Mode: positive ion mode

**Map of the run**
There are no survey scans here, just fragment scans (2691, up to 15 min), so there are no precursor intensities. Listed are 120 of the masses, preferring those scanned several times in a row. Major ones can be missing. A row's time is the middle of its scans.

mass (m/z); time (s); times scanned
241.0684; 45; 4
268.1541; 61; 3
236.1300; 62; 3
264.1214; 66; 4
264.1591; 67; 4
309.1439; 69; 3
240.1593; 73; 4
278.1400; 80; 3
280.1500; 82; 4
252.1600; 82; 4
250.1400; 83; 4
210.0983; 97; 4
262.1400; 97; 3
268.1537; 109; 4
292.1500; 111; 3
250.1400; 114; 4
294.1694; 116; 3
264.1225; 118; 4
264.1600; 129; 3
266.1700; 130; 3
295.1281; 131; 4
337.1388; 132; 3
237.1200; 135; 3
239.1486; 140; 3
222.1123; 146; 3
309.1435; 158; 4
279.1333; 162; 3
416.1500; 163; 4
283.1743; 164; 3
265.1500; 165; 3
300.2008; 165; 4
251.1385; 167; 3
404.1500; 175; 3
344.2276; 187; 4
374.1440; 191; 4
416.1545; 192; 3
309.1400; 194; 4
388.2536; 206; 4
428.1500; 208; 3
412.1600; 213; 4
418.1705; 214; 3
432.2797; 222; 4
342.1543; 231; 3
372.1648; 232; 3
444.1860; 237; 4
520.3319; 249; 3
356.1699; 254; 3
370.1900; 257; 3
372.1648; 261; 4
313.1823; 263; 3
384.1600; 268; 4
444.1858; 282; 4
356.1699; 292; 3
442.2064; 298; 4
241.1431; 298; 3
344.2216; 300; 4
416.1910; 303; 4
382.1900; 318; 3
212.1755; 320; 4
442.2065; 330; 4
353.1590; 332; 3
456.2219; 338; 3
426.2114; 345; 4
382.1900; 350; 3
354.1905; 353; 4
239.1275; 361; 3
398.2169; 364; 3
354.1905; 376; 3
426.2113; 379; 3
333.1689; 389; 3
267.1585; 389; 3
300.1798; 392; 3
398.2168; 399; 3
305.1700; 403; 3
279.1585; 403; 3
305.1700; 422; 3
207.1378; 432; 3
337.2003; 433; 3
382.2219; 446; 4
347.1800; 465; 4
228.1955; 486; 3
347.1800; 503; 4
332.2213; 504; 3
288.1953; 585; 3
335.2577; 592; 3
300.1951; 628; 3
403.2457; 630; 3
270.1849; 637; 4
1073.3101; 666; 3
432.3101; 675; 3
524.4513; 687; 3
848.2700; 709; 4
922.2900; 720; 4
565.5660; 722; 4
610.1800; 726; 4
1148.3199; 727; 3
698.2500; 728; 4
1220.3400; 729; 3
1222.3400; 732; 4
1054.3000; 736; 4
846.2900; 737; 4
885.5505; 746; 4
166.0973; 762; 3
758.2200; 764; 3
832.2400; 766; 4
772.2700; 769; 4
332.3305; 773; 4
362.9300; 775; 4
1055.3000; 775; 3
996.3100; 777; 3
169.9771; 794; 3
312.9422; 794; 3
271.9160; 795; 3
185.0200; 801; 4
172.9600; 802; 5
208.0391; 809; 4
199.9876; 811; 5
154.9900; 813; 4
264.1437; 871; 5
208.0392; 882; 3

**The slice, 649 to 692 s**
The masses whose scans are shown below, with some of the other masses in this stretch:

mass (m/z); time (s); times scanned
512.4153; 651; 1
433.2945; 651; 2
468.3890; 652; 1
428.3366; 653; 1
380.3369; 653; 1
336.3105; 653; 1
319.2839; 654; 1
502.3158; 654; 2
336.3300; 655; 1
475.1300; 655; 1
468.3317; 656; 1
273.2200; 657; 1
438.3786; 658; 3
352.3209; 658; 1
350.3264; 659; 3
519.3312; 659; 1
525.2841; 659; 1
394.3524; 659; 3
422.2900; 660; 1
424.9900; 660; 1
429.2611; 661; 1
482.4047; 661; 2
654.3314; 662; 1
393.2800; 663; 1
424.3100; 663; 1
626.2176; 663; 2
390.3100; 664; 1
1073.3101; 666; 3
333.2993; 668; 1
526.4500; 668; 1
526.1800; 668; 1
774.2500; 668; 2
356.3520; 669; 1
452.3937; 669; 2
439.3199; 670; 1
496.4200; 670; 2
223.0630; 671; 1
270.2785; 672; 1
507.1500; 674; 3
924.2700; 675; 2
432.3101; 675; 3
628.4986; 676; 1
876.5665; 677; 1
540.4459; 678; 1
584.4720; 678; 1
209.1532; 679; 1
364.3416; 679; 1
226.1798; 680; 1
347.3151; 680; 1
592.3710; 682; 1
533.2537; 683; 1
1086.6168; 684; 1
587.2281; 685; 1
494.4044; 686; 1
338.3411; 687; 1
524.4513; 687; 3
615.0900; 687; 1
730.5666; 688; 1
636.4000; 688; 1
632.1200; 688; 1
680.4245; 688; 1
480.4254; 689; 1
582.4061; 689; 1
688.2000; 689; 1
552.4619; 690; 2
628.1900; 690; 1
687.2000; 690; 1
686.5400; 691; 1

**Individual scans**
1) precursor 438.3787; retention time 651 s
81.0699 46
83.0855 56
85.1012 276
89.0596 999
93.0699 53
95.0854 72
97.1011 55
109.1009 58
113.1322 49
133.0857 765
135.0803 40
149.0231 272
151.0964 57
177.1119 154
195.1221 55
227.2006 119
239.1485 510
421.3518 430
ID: Ion C23H52NO6+, likely [M+NH4]+ of C23H48O6; structure open. (p = 0.96). Class: Organooxygen compounds.
Fragment ions: 81.0699: C6H9+ | 83.0855: C6H11+ | 85.1012: C6H13+ | 93.0699: C7H9+ | 95.0854: C7H11+ | 97.1011: C7H13+ | 109.1009: C8H13+ | 113.1322: C8H17+ | 135.0803: C9H11O+ | 151.0964: C6H15O4+ | 195.1221: C8H19O5+ | 227.2006: C14H27O2+ | 239.1485: C10H23O6+ | 421.3518: C23H49O6+ loss of NH3

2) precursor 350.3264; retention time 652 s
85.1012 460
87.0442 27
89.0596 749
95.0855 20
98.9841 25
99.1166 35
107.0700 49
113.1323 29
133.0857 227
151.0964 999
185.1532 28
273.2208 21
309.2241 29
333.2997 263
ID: [M+NH4]+ of C19H40O4; a weak lead is 2-[2-(2-tridecoxyethoxy)ethoxy]ethanol, CCCCCCCCCCCCCOCCOCCOCCO or something close to it. (p = 0.57). Class: Organooxygen compounds.
Fragment ions: 85.1012: C6H13+ | 107.0700: C4H11O3+ | 151.0964: C6H15O4+ | 333.2997: C19H41O4+ loss of NH3

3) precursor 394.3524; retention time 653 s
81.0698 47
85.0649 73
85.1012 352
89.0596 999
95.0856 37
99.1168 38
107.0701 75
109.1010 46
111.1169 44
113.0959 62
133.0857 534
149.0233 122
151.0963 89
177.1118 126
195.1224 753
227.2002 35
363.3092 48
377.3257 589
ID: Ion C21H48NO5+, likely [M+NH4]+ of C21H44O5; structure open. (p = 0.97). Class: Organooxygen compounds.
Fragment ions: 81.0698: C6H9+ | 85.0649: C5H9O+ | 85.1012: C6H13+ | 107.0701: C4H11O3+ | 109.1010: C8H13+ | 111.1169: C8H15+ | 113.0959: C7H13O+ | 151.0963: C6H15O4+ | 195.1224: C8H19O5+ | 363.3092: C20H43O5+ loss of CH5N | 377.3257: C21H45O5+ loss of NH3
Ranked candidates for C21H44O5 [M+NH4]+: 2-[2-[2-(2-tridecoxyethoxy)ethoxy]ethoxy]ethanol, CCCCCCCCCCCCCOCCOCCOCCOCCO: 0.39 | 2-[2-[2-[2-(11-methyldodecoxy)ethoxy]ethoxy]ethoxy]ethanol, CC(C)CCCCCCCCCCOCCOCCOCCOCCO: 0.11 | CCCCCCCCCC(C)CCOCCOCCOCCOCCO (in silico): 0.03 | not listed: 0.47

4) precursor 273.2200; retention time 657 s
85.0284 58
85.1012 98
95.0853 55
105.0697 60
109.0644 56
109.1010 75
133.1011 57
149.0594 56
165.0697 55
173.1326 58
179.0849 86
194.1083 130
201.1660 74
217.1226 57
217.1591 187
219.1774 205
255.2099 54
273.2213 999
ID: Ion formula probably C19H29O+. (p = 0.58).
Fragment ions: 85.1012: C6H13+ | 95.0853: C7H11+ | 105.0697: C8H9+ | 109.0644: C7H9O+ | 109.1010: C8H13+ | 173.1326: C13H17+ | 217.1591: C15H21O+ loss of C4H8 | 255.2099: C19H27+ loss of H2O | 273.2213: C19H29O+ (precursor)

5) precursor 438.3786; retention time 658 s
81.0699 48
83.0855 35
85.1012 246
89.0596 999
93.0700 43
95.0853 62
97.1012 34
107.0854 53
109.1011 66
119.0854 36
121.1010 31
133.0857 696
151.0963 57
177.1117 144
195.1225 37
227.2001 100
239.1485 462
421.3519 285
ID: Ion C23H52NO6+, likely [M+NH4]+ of C23H48O6; structure open. (p = 0.96). Class: Organooxygen compounds.
Fragment ions: 81.0699: C6H9+ | 85.1012: C6H13+ | 93.0700: C7H9+ | 95.0853: C7H11+ | 107.0854: C8H11+ | 109.1011: C8H13+ | 151.0963: C6H15O4+ | 227.2001: C14H27O2+ | 239.1485: C10H23O6+ | 421.3519: C23H49O6+ loss of NH3

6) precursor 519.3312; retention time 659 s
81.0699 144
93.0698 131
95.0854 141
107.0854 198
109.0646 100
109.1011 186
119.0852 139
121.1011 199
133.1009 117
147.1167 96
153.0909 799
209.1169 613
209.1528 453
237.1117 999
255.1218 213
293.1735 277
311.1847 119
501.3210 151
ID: Ion C30H47O7+, likely [M+H]+ of C30H46O7; structure open. (p = 0.84).
Fragment ions: 81.0699: C6H9+ | 93.0698: C7H9+ | 95.0854: C7H11+ | 107.0854: C8H11+ | 109.0646: C7H9O+ | 109.1011: C8H13+ | 119.0852: C9H11+ | 147.1167: C11H15+ | 153.0909: C9H13O2+ | 209.1169: C12H17O3+ | 209.1528: C13H21O2+ | 237.1117: C13H17O4+ | 255.1218: C13H19O5+ | 293.1735: C17H25O4+ | 311.1847: C17H27O5+ | 501.3210: C30H45O6+ loss of H2O

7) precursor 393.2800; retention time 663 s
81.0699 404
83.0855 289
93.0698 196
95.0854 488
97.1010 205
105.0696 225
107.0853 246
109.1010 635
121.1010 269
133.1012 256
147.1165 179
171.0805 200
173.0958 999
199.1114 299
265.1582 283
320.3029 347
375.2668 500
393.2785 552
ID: Ion formula probably C27H37O2+. (p = 0.77).
Fragment ions: 81.0699: C6H9+ | 83.0855: C6H11+ | 93.0698: C7H9+ | 95.0854: C7H11+ | 97.1010: C7H13+ | 105.0696: C8H9+ | 107.0853: C8H11+ | 109.1010: C8H13+ | 147.1165: C11H15+ | 171.0805: C12H11O+ | 173.0958: C12H13O+ | 199.1114: C14H15O+ | 265.1582: C19H21O+ | 375.2668: C27H35O+ loss of H2O | 393.2785: C27H37O2+ (precursor)

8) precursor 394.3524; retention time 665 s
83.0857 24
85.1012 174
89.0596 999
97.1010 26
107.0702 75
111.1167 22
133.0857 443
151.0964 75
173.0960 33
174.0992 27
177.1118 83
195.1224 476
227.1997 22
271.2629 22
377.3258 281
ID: Ion C21H48NO5+, likely [M+NH4]+ of C21H44O5; structure open. (p = 0.95). Class: Organooxygen compounds.
Fragment ions: 85.1012: C6H13+ | 107.0702: C4H11O3+ | 151.0964: C6H15O4+ | 195.1224: C8H19O5+ | 377.3258: C21H45O5+ loss of NH3

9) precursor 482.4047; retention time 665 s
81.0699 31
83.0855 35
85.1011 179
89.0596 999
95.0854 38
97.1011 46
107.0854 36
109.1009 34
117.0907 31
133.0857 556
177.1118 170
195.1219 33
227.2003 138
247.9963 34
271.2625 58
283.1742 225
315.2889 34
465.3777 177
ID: Ion C25H56NO7+, likely [M+NH4]+ of C25H52O7; structure open. (p = 0.97). Class: Organooxygen compounds.
Fragment ions: 85.1011: C6H13+ | 97.1011: C7H13+ | 227.2003: C14H27O2+ | 283.1742: C12H27O7+ | 465.3777: C25H53O7+ loss of NH3

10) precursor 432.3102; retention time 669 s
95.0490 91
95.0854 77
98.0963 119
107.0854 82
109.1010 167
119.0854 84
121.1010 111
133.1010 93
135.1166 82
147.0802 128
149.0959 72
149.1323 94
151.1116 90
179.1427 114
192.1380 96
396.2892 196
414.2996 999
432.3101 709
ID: The ion is C26H42NO4+. (p = 1.00).
Fragment ions: 95.0490: C6H7O+ | 95.0854: C7H11+ | 98.0963: C6H12N+ | 107.0854: C8H11+ | 109.1010: C8H13+ | 119.0854: C9H11+ | 135.1166: C10H15+ | 147.0802: C10H11O+ | 149.0959: C10H13O+ | 149.1323: C11H17+ | 151.1116: C10H15O+ | 179.1427: C12H19O+ | 192.1380: C12H18NO+ | 396.2892: C26H38NO2+ loss of 2 H2O | 414.2996: C26H40NO3+ loss of H2O | 432.3101: C26H42NO4+ (precursor)

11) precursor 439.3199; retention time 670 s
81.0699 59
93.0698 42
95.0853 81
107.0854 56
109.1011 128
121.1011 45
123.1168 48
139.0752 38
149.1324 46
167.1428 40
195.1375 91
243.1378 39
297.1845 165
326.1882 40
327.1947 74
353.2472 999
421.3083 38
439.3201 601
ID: The ion is C29H43O3+. (p = 0.97).
Fragment ions: 81.0699: C6H9+ | 93.0698: C7H9+ | 95.0853: C7H11+ | 107.0854: C8H11+ | 109.1011: C8H13+ | 123.1168: C9H15+ | 149.1324: C11H17+ | 195.1375: C12H19O2+ | 297.1845: C20H25O2+ | 327.1947: C21H27O3+ | 353.2472: C24H33O2+ loss of C5H10O | 439.3201: C29H43O3+ (precursor)

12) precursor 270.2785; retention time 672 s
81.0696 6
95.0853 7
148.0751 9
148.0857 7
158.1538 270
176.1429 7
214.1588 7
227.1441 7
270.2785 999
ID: Ion C17H36NO+, likely [M+H]+ of C17H35NO; structure open. (p = 0.92).
Fragment ions: 158.1538: C9H20NO+ | 270.2785: C17H36NO+ (precursor)
Ranked candidates for C17H35NO [M+H]+: N-octylnonanamide, CCCCCCCCNC(=O)CCCCCCCC: 0.29 | 7-methyl-N-octyloctanamide, CCCCCCCCNC(=O)CCCCCC(C)C: 0.03 | not listed: 0.68

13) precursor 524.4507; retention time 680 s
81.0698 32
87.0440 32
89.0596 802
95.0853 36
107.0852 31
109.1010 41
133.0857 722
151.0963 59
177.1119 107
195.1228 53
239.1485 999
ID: Ion C28H62NO7+, likely [M+NH4]+ of C28H58O7; structure open. (p = 0.78).
Fragment ions: 109.1010: C8H13+ | 151.0963: C6H15O4+ | 195.1228: C8H19O5+ | 239.1485: C10H23O6+
Ranked candidates for C28H58O7 [M+NH4]+: CCCCCCCCCCCCCCCCOCCOCCOCCOCCOCCOCCO: 0.24 | CCCCCCCCCCCCCCCCC(O)COCCOCCOCCOCCOCCO (in silico): 0.03 | not listed: 0.73

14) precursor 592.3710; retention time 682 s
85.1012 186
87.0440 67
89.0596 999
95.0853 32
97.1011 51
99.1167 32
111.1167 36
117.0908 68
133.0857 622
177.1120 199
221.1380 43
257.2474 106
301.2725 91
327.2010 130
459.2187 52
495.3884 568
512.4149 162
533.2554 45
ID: [M+NH4]+ of C26H54O11S; a weak lead is CCCCCCCCCCCCOCCOCCOCCOCCOCCOCCOCCOS(=O)(=O)O or something close to it. (p = 0.57). Class: Organic sulfuric acids and derivatives.
Fragment ions: 85.1012: C6H13+ | 87.0440: C4H7O2+ | 89.0596: C4H9O2+ | 97.1011: C7H13+ | 117.0908: C6H13O2+ | 177.1120: C8H17O4+ | 221.1380: C10H21O5+ | 257.2474: C16H33O2+ | 301.2725: C18H37O3+ | 327.2010: C14H31O8+ | 495.3884: C26H55O8+ loss of H3NO3S

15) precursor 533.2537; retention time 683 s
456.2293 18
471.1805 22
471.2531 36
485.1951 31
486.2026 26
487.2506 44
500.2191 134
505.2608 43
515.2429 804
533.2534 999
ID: Ion C33H33N4O3+, likely [M+H]+ of C33H32N4O3; structure open. (p = 0.81). Class: Tetrapyrroles and derivatives.
Fragment ions: 471.2531: C32H31N4+ loss of CH2O3 | 500.2191: C32H28N4O2+• | 505.2608: C32H33N4O2+ loss of CO | 515.2429: C33H31N4O2+ loss of H2O | 533.2534: C33H33N4O3+ (precursor)

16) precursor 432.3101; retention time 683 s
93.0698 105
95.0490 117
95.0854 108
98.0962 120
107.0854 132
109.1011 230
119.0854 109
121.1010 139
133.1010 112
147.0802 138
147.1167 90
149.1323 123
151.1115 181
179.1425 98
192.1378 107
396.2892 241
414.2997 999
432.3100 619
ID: The ion is C26H42NO4+. (p = 1.00).
Fragment ions: 93.0698: C7H9+ | 95.0490: C6H7O+ | 95.0854: C7H11+ | 98.0962: C6H12N+ | 107.0854: C8H11+ | 109.1011: C8H13+ | 119.0854: C9H11+ | 147.0802: C10H11O+ | 147.1167: C11H15+ | 149.1323: C11H17+ | 151.1115: C10H15O+ | 179.1425: C12H19O+ | 192.1378: C12H18NO+ | 396.2892: C26H38NO2+ loss of 2 H2O | 414.2997: C26H40NO3+ loss of H2O | 432.3100: C26H42NO4+ (precursor)

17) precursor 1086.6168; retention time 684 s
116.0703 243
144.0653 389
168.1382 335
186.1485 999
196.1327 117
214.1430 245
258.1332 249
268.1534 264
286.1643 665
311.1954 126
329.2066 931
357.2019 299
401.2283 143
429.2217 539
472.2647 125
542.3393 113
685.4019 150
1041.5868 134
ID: Ion C51H88N7O18+, likely [M+NH4]+ of C51H84N6O18; structure open. (p = 0.71).
Fragment ions: 116.0703: C5H10NO2+ | 144.0653: C6H10NO3+ | 168.1382: C10H18NO+ | 186.1485: C10H20NO2+ | 196.1327: C11H18NO2+ | 214.1430: C11H20NO3+ | 258.1332: C12H20NO5+ | 268.1534: C14H22NO4+ | 286.1643: C14H24NO5+ | 311.1954: C16H27N2O4+

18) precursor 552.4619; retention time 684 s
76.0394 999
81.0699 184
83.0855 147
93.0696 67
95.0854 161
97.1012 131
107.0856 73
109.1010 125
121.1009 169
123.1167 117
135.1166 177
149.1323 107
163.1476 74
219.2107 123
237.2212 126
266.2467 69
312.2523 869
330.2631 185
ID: The ion is C33H62NO5+. (p = 1.00). Class: Carboxylic acids and derivatives.
Fragment ions: 76.0394: C2H6NO2+ | 81.0699: C6H9+ | 83.0855: C6H11+ | 93.0696: C7H9+ | 95.0854: C7H11+ | 97.1012: C7H13+ | 107.0856: C8H11+ | 109.1010: C8H13+ | 123.1167: C9H15+ | 135.1166: C10H15+ | 149.1323: C11H17+ | 163.1476: C12H19+ | 219.2107: C16H27+ | 237.2212: C16H29O+ | 266.2467: C17H32NO+ | 312.2523: C18H34NO3+ | 330.2631: C18H36NO4+

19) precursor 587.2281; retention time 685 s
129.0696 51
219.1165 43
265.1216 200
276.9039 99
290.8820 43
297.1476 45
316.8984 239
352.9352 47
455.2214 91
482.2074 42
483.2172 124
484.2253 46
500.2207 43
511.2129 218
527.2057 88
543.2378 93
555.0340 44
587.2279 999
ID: Ion formula probably C35H31N4O5+. A better scan would help confirm this. (p = 0.73).
Fragment ions: 129.0696: C10H9+ | 219.1165: C17H15+ | 265.1216: C18H17O2+ | 297.1476: C19H21O3+ | 482.2074: C29H28N3O4+ | 484.2253: C34H30NO2+ | 500.2207: C34H30NO3+ loss of CHN3O2 | 511.2129: C33H27N4O2+ loss of C2H4O3 | 527.2057: C33H27N4O3+ loss of C2H4O2 | 543.2378: C34H31N4O3+ loss of CO2 | 587.2279: C35H31N4O5+ (precursor)
Ranked candidates for C35H30N4O5 [M+H]+: C=CC1=C(C)c2cc3[nH]c(c(C=CC(=O)O)c3C)c3c4nc(cc5[nH]c(cc1n2)c(C)c5C=C)C(C)=C4C(=O)C3C(=O)OC: 0.27 | not listed: 0.73

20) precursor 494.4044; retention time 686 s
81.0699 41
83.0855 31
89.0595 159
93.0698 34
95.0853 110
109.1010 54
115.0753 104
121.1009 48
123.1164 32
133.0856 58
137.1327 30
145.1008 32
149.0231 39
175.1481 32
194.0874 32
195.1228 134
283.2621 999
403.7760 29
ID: Ion C26H56NO7+, likely [M+NH4]+ of C26H52O7; structure open. Some main peaks are unassigned, so the spectrum may be mixed.

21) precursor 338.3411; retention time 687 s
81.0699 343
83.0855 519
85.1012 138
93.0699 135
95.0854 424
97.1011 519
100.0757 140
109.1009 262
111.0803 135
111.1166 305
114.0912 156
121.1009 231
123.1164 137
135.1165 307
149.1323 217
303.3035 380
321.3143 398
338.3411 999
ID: The ion is C22H44NO+. (p = 1.00). Class: Fatty Acyls.
Fragment ions: 81.0699: C6H9+ | 83.0855: C6H11+ | 85.1012: C6H13+ | 93.0699: C7H9+ | 95.0854: C7H11+ | 97.1011: C7H13+ | 100.0757: C5H10NO+ | 109.1009: C8H13+ | 111.0803: C7H11O+ | 111.1166: C8H15+ | 114.0912: C6H12NO+ | 123.1164: C9H15+ | 135.1165: C10H15+ | 149.1323: C11H17+ | 303.3035: C22H39+ loss of H2O + NH3 | 321.3143: C22H41O+ loss of NH3 | 338.3411: C22H44NO+ (precursor)

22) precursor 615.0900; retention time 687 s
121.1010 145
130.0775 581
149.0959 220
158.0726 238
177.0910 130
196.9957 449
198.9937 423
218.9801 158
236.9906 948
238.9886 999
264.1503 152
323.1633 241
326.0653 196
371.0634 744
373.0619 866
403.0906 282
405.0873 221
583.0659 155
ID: Fragments with one fitting formula: 149.0959 C10H13O+. No formula scored well. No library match.

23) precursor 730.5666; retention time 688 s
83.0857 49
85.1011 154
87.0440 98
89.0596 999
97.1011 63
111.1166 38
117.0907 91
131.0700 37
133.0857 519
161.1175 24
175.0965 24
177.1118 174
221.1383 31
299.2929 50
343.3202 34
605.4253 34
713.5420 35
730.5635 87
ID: [M+NH4]+ of C37H76O12; a weak lead is CCCCCCCCCCCCCCCOCCOCCOCCOCCOCCOCCOCCOCCOCCOCCOCCO or something close to it. (p = 0.52). Class: Organooxygen compounds.
Fragment ions: 83.0857: C6H11+ | 85.1011: C6H13+ | 87.0440: C4H7O2+ | 89.0596: C4H9O2+ | 97.1011: C7H13+ | 117.0907: C6H13O2+ | 177.1118: C8H17O4+ | 299.2929: C19H39O2+ | 730.5635: C37H80NO12+ (precursor)
Ranked candidates for C37H76O12 [M+NH4]+: CCCCCCCCCCCCCCCOCCOCCOCCOCCOCCOCCOCCOCCOCCOCCOCCO: 0.41 | not listed: 0.59

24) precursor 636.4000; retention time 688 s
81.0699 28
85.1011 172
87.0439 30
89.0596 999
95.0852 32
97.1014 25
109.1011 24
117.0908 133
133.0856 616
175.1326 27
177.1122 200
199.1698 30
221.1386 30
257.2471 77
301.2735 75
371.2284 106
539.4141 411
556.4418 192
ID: Likely CCCCCCCCCCCCOCCOCCOCCOCCOCCOCCOCCOCCOS(=O)(=O)O or a close isomer (C28H58O12S, [M+NH4]+). (p = 0.72). Class: Organic sulfuric acids and derivatives.
Fragment ions: 85.1011: C6H13+ | 89.0596: C4H9O2+ | 117.0908: C6H13O2+ | 177.1122: C8H17O4+ | 257.2471: C16H33O2+ | 301.2735: C18H37O3+ | 371.2284: C16H35O9+ | 539.4141: C28H59O9+ loss of H3NO3S

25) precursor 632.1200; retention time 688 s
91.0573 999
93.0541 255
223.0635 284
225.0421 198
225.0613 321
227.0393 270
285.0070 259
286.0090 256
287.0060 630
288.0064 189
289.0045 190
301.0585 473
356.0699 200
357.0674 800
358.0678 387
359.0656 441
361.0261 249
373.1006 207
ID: Fragments with one fitting formula: 93.0541 C3H9O3+. No formula scored well. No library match.

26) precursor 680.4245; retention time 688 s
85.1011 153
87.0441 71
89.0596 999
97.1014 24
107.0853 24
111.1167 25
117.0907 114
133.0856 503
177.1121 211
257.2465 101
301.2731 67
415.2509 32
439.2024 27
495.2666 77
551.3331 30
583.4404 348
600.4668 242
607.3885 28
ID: [M+NH4]+ of C30H62O13S; a weak lead is CCCCCCCCCCCCOCCOCCOCCOCCOCCOCCOCCOCCOCCOS(=O)(=O)O or something close to it. (p = 0.59). Class: Organic sulfuric acids and derivatives.
Fragment ions: 85.1011: C6H13+ | 87.0441: C4H7O2+ | 89.0596: C4H9O2+ | 117.0907: C6H13O2+ | 177.1121: C8H17O4+ | 257.2465: C16H33O2+ | 301.2731: C18H37O3+ | 583.4404: C30H63O10+ loss of H3NO3S

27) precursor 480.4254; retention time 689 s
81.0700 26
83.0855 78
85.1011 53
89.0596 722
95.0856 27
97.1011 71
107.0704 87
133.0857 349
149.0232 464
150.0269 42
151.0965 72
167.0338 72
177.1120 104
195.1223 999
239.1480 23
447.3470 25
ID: Ion formula probably C26H58NO6+. (p = 0.50).
Fragment ions: 83.0855: C6H11+ | 85.1011: C6H13+ | 97.1011: C7H13+ | 107.0704: C4H11O3+ | 151.0965: C6H15O4+ | 195.1223: C8H19O5+
Ranked candidates for C26H54O6 [M+NH4]+: 2-[2-[2-[2-(2-hexadecoxyethoxy)ethoxy]ethoxy]ethoxy]ethanol, CCCCCCCCCCCCCCCCOCCOCCOCCOCCOCCO: 0.10 | not listed: 0.90

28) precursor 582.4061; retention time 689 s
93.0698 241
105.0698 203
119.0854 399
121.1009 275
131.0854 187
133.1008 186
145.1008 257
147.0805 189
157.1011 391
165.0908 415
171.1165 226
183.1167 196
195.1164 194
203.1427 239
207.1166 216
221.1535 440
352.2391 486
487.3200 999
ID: Fragments with one fitting formula: 171.1165 C13H15+, 157.1011 C12H13+, 131.0854 C10H11+, 119.0854 C9H11+, 105.0698 C8H9+, 93.0698 C7H9+. No formula scored well. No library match.

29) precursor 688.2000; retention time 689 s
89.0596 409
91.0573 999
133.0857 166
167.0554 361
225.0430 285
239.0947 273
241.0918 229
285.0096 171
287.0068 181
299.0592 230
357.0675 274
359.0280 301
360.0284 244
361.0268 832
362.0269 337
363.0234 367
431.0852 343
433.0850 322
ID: Fragments with one fitting formula: 89.0596 C4H9O2+. No formula scored well. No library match.

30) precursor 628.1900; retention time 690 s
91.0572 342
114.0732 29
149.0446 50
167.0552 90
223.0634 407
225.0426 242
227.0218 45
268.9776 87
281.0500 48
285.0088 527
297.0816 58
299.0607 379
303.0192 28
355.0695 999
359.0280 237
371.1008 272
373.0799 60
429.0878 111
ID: Likely siloxane background ion. (p = 0.95)

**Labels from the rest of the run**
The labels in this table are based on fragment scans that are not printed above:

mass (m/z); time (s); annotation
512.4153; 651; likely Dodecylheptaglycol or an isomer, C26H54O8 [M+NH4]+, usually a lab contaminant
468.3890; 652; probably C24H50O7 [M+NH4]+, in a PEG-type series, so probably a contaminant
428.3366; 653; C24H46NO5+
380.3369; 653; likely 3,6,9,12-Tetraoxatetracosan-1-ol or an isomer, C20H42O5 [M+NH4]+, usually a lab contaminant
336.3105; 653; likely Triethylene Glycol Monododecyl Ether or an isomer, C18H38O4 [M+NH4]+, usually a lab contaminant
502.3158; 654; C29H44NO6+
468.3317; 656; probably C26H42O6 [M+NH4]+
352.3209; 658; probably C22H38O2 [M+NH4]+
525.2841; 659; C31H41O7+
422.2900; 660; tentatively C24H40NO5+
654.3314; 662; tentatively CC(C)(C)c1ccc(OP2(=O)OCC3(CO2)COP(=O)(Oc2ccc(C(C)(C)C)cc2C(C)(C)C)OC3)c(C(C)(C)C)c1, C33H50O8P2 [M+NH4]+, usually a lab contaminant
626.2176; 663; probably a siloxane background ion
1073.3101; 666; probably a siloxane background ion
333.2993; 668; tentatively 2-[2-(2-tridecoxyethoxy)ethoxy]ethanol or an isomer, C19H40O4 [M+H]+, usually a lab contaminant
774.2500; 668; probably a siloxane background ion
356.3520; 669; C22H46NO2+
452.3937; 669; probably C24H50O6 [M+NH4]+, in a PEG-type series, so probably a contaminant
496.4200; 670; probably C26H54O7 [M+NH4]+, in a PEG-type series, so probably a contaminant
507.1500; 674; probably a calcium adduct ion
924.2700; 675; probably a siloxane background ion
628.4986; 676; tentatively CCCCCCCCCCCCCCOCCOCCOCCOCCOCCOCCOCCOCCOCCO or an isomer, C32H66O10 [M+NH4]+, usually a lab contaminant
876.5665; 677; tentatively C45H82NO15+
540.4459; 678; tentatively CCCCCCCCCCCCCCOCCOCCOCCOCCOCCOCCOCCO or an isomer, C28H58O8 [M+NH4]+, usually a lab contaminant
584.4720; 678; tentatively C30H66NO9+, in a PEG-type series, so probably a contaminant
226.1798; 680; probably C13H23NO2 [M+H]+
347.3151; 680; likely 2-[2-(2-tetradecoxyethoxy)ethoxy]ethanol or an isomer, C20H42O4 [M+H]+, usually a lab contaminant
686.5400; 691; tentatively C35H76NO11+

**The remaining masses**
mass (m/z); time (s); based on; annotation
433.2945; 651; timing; probably [M+H-H2O]+ of the molecule that gives 468.3317 (C26H42O6)
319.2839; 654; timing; probably [M+H]+ of the molecule that gives 336.3105 (likely Triethylene Glycol Monododecyl Ether or an isomer), usually a lab contaminant
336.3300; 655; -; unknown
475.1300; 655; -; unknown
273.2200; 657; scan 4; tentatively C19H29O+
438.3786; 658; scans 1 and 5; probably C23H48O6 [M+NH4]+, in a PEG-type series, so probably a contaminant
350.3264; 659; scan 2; tentatively 2-[2-(2-tridecoxyethoxy)ethoxy]ethanol or an isomer, C19H40O4 [M+NH4]+, usually a lab contaminant
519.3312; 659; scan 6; probably C30H46O7 [M+H]+
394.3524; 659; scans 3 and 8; probably C21H44O5 [M+NH4]+, in a PEG-type series, so probably a contaminant
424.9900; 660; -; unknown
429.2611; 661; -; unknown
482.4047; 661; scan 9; probably C25H52O7 [M+NH4]+, in a PEG-type series, so probably a contaminant
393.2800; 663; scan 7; tentatively C27H37O2+
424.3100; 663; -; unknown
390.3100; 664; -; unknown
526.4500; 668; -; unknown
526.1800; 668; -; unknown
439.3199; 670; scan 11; C29H43O3+
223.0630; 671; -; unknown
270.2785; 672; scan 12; probably C17H35NO [M+H]+
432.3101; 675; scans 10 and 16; C26H42NO4+
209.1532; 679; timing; probably [M+H-NH3]+ of the molecule that gives 226.1798 (C13H23NO2)
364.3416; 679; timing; probably [M+NH4]+ of the molecule that gives 347.3151 (likely 2-[2-(2-tetradecoxyethoxy)ethoxy]ethanol or an isomer), usually a lab contaminant
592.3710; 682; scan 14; tentatively CCCCCCCCCCCCOCCOCCOCCOCCOCCOCCOCCOS(=O)(=O)O or an isomer, C26H54O11S [M+NH4]+, usually a lab contaminant
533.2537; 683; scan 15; probably C33H32N4O3 [M+H]+
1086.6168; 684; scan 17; probably C51H84N6O18 [M+NH4]+
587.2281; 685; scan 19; tentatively C35H31N4O5+
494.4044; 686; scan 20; probably C26H52O7 [M+NH4]+ (the spectrum may be mixed)
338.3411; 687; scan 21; C22H44NO+
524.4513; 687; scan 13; probably C28H58O7 [M+NH4]+, in a PEG-type series, so probably a contaminant
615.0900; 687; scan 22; unknown
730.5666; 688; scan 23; tentatively CCCCCCCCCCCCCCCOCCOCCOCCOCCOCCOCCOCCOCCOCCOCCOCCO or an isomer, C37H76O12 [M+NH4]+, usually a lab contaminant
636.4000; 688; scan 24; likely CCCCCCCCCCCCOCCOCCOCCOCCOCCOCCOCCOCCOS(=O)(=O)O or an isomer, C28H58O12S [M+NH4]+, usually a lab contaminant
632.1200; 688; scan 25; unknown
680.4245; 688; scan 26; tentatively CCCCCCCCCCCCOCCOCCOCCOCCOCCOCCOCCOCCOCCOS(=O)(=O)O or an isomer, C30H62O13S [M+NH4]+, usually a lab contaminant
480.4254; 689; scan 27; tentatively C26H58NO6+, in a PEG-type series, so probably a contaminant
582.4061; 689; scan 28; unknown
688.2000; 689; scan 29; unknown
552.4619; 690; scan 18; C33H62NO5+
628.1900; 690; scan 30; probably a siloxane background ion
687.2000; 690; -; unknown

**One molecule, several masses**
- At 653 s, 2 masses probably come from one molecule, likely Triethylene Glycol Monododecyl Ether or an isomer (C18H38O4), usually a lab contaminant: 336.3105 [M+NH4]+ and 319.2839 [M+H]+.
- At 656 s, 2 masses probably come from one molecule, C26H42O6: 468.3317 [M+NH4]+ and 433.2945 [M+H-H2O]+.
- At 680 s, 2 masses probably come from one molecule, C13H23NO2: 226.1798 [M+H]+ and 209.1532 [M+H-NH3]+.
- At 680 s, 2 masses probably come from one molecule, likely 2-[2-(2-tetradecoxyethoxy)ethoxy]ethanol or an isomer (C20H42O4), usually a lab contaminant: 347.3151 [M+H]+ and 364.3416 [M+NH4]+.